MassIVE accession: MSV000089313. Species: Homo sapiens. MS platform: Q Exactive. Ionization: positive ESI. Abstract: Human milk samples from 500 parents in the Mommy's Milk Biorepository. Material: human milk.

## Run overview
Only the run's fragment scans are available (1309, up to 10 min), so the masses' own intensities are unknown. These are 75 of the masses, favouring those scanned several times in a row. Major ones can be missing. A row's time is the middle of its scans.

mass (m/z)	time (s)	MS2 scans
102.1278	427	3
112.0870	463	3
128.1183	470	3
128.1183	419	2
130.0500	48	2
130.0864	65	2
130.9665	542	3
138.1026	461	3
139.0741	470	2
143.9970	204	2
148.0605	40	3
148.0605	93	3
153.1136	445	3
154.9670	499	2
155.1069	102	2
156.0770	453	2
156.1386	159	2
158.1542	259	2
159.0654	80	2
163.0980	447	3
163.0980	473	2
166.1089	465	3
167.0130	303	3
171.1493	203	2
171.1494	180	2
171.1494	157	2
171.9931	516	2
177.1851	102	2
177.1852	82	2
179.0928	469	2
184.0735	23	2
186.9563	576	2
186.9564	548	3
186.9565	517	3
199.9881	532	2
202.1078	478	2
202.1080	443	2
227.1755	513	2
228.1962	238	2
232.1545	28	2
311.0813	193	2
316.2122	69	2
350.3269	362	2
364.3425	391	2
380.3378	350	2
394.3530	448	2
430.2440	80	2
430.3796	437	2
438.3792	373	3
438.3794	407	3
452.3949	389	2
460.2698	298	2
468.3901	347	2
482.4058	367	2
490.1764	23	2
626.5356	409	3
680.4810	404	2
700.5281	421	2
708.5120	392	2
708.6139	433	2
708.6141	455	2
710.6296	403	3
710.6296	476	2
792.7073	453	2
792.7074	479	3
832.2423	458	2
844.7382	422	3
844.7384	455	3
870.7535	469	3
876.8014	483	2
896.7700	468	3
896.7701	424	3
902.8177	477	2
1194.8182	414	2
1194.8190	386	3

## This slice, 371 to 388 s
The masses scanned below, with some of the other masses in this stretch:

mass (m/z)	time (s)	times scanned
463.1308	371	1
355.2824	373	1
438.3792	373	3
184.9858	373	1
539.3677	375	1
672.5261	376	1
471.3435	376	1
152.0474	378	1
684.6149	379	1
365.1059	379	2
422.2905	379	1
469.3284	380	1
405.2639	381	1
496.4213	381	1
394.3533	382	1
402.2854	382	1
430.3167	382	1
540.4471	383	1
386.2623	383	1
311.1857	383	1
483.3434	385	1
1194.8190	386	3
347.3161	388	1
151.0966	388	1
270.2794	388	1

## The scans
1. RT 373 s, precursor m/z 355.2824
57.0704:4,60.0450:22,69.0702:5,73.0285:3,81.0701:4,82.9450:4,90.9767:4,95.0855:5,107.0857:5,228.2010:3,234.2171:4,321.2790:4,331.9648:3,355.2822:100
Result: Best ion formula, uncertain: C19H40NaO4+. Another ion of the same compound would help confirm this.

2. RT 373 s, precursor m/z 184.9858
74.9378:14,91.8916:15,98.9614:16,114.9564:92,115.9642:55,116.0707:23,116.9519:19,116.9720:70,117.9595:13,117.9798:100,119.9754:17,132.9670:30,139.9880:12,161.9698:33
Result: Likely inorganic or metal-containing ion.

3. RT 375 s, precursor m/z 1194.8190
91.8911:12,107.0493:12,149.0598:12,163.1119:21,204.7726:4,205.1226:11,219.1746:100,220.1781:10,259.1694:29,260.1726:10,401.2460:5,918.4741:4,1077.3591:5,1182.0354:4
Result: [M+NH4]+ of C73H108O12; best candidate, uncertain: Antioxidant 1010, CC(C)(C)c1cc(CCC(=O)OCC(COC(=O)CCc2cc(C(C)(C)C)c(O)c(C(C)(C)C)c2)(COC(=O)CCc2cc(C(C)(C)C)c(O)c(C(C)(C)C)c2)COC(=O)CCc2cc(C(C)(C)C)c(O)c(C(C)(C)C)c2)cc(C(C)(C)C)c1O.
Peaks: 107.0493: C7H7O+ | 149.0598: C9H9O2+ | 163.1119: C11H15O+ | 205.1226: C13H17O2+ | 219.1746: C15H23O+ | 259.1694: C17H23O2+
Chance of each structure for C73H108O12 [M+NH4]+: Antioxidant 1010, CC(C)(C)c1cc(CCC(=O)OCC(COC(=O)CCc2cc(C(C)(C)C)c(O)c(C(C)(C)C)c2)(COC(=O)CCc2cc(C(C)(C)C)c(O)c(C(C)(C)C)c2)COC(=O)CCc2cc(C(C)(C)C)c(O)c(C(C)(C)C)c2)cc(C(C)(C)C)c1O, p=70% | something else, p=30%

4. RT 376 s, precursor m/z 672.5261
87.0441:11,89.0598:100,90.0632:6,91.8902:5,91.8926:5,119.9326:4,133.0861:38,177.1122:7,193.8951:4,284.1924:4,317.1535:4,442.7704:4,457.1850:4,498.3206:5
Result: [M+NH4]+ of C34H70O11; a weak lead is CCCCCCCCCCCCCCOCCOCCOCCOCCOCCOCCOCCOCCOCCOCCO or something close to it. Class: Organooxygen compounds.
Peaks: 87.0441: C4H7O2+ | 89.0598: C4H9O2+ | 133.0861: C6H13O3+ | 177.1122: C8H17O4+

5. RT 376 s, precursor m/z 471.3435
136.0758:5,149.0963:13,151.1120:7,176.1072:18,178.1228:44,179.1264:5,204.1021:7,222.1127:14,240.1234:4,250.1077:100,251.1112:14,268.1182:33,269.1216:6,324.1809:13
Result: Low-mass fragments fit 151.1120 C10H15O+, 149.0963 C10H13O+, 136.0758 C8H10NO+. Formula candidates: C25H47N2O6+, score 0.22.

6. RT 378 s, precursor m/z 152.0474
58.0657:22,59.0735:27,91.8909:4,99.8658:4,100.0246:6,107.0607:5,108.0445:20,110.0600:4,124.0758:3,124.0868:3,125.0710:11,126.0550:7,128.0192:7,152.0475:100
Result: Ion formula C6H11KNO+; adduct and structure open. Another ion of the same compound would help confirm this.

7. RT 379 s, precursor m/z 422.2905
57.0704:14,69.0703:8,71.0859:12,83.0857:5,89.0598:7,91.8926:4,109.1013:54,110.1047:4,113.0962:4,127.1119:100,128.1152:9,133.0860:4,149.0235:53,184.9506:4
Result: Likely formula C24H36O5 ([M+NH4]+, ion C24H40NO5+).
Peaks: 57.0704: C4H9+ | 69.0703: C5H9+ | 71.0859: C5H11+ | 83.0857: C6H11+ | 109.1013: C8H13+ | 127.1119: C8H15O+ | 149.0235: C8H5O3+
Chance of each structure for C24H36O5 [M+NH4]+: CCCCC(CC)COC(=O)c1ccccc1C(=O)OCC(CC)CCC(C)=O (in silico), p=11% | something else, p=89%

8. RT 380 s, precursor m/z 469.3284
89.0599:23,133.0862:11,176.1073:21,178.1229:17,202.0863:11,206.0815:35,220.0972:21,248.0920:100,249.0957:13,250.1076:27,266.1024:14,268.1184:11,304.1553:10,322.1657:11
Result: Likely formula C25H41NO6 ([M+NH4]+, ion C25H45N2O6+). This scan alone may not settle the call.
Peaks: 176.1073: C11H14NO+ | 178.1229: C11H16NO+ | 202.0863: C12H12NO2+ | 206.0815: C11H12NO3+ | 220.0972: C12H14NO3+ | 248.0920: C13H14NO4+ | 250.1076: C13H16NO4+ | 268.1184: C13H18NO5+

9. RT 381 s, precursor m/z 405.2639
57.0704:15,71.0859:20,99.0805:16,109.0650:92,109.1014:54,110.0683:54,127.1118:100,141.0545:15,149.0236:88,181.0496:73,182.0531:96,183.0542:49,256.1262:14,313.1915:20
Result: Best ion formula, uncertain: C24H37O5+.
Peaks: 57.0704: C4H9+ | 71.0859: C5H11+ | 99.0805: C6H11O+ | 109.0650: C7H9O+ | 109.1014: C8H13+ | 127.1118: C8H15O+ | 141.0545: C7H9O3+ | 149.0236: C8H5O3+ | 181.0496: C9H9O4+
Chance of each structure for C24H36O5 [M+H]+: 2-O-octanoyl 1-O-octyl benzene-1,2-dicarboxylate, CCCCCCCCOC(=O)c1ccccc1C(=O)OC(=O)CCCCCCC, p=15% | something else, p=85%

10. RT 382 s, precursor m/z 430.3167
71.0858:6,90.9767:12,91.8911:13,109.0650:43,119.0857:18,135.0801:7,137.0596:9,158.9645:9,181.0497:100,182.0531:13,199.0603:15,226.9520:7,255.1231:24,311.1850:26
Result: Low-mass fragments fit 135.0801 C9H11O+, 119.0857 C9H11+, 109.0650 C7H9O+, 71.0858 C5H11+.

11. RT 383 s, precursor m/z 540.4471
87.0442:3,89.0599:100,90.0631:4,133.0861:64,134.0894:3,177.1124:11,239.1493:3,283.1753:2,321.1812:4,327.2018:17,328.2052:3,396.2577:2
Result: [M+NH4]+ of C28H58O8; a weak lead is CCCCCCCCCCCCCCOCCOCCOCCOCCOCCOCCOCCO or something close to it.
Peaks: 327.2018: C14H31O8+

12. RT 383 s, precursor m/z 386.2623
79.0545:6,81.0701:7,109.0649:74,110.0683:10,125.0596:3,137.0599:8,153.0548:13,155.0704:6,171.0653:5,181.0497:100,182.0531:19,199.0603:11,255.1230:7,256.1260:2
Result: Likely formula C21H36O6 ([M+H]+, ion C21H37O6+). The selected precursor is its M+1 isotope peak.

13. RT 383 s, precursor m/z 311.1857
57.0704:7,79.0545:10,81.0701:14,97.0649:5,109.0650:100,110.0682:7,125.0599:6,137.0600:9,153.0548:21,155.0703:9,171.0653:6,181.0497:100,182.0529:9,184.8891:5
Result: Likely formula C17H26O5 ([M+H]+, ion C17H27O5+).
Peaks: 57.0704: C4H9+ | 79.0545: C6H7+ | 81.0701: C6H9+ | 97.0649: C6H9O+ | 109.0650: C7H9O+ | 125.0599: C7H9O2+ | 137.0600: C8H9O2+ | 153.0548: C8H9O3+ | 155.0703: C8H11O3+ | 171.0653: C8H11O4+ | 181.0497: C9H9O4+
Chance of each structure for C17H26O5 [M+H]+: CC(C)COC(=O)C1=C(C(=O)OCC(C)C)C2(C)CCC1O2, p=11% | dibutyl 3-oxatricyclo[3.2.1.02,4]octane-6,7-dicarboxylate, CCCCOC(=O)C1C2CC(C3OC23)C1C(=O)OCCCC, p=5% | something else, p=84%

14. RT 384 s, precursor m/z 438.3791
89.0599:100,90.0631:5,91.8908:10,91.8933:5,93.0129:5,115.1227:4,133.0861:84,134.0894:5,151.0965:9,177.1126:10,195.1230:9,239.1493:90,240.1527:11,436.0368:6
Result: Likely formula C23H48O6 ([M+NH4]+, ion C23H52NO6+). Class: Organooxygen compounds.
Peaks: 151.0965: C6H15O4+ | 195.1230: C8H19O5+ | 239.1493: C10H23O6+
Chance of each structure for C23H48O6 [M+NH4]+: 2-[2-[2-[2-(2-tridecoxyethoxy)ethoxy]ethoxy]ethoxy]ethanol, CCCCCCCCCCCCCOCCOCCOCCOCCOCCO, p=13% | CCCCCCCCCCCC(C)OCCOCCOCCOCCOCCO (in silico), p=8% | CCCCCCCC(CCCCC)OCCOCCOCCOCCOCCO, p=3% | something else, p=76%

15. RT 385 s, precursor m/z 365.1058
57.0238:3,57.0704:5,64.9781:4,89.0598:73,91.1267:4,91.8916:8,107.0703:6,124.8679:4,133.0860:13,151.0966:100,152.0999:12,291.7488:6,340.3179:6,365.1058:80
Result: Formula candidates: C12H22NaO11+, score 0.59; C18H21O6S+, score 0.29. Top candidate: [M+Na]+ of C12H22O11. Assuming C12H22NaO11+: assigned product ions: 151.0966 C6H15O4+, 133.0860 C6H13O3+, 107.0703 C4H11O3+, 89.0598 C4H9O2+, 57.0704 C4H9+.

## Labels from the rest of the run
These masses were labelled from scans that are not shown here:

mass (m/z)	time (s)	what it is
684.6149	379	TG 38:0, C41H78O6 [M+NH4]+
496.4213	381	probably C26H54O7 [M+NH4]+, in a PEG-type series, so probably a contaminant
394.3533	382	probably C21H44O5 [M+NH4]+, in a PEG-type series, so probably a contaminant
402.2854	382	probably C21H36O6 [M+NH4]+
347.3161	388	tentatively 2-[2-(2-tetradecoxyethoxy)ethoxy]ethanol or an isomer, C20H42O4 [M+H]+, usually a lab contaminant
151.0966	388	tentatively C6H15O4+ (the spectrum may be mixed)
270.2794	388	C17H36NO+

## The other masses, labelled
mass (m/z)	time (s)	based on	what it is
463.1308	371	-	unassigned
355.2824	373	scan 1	tentatively C19H40NaO4+
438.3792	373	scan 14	probably C23H48O6 [M+NH4]+, in a PEG-type series, so probably a contaminant
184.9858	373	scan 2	probably an inorganic or metal-containing ion
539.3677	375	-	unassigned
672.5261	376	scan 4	tentatively CCCCCCCCCCCCCCOCCOCCOCCOCCOCCOCCOCCOCCOCCOCCO or an isomer, C34H70O11 [M+NH4]+, usually a lab contaminant
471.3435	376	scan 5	unassigned
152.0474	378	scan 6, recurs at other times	probably C6H11KNO+ (perhaps background, or a peak's tail)
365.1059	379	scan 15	unassigned
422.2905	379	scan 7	probably C24H36O5 [M+NH4]+
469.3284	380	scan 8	probably C25H41NO6 [M+NH4]+
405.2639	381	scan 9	tentatively C24H37O5+
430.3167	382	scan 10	unassigned
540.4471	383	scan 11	tentatively CCCCCCCCCCCCCCOCCOCCOCCOCCOCCOCCOCCO or an isomer, C28H58O8 [M+NH4]+, usually a lab contaminant
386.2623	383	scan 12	perhaps an isotope peak of C21H37O6+
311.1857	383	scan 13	probably C17H26O5 [M+H]+
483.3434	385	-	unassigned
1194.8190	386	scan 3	tentatively Antioxidant 1010, C73H108O12 [M+NH4]+, usually a lab contaminant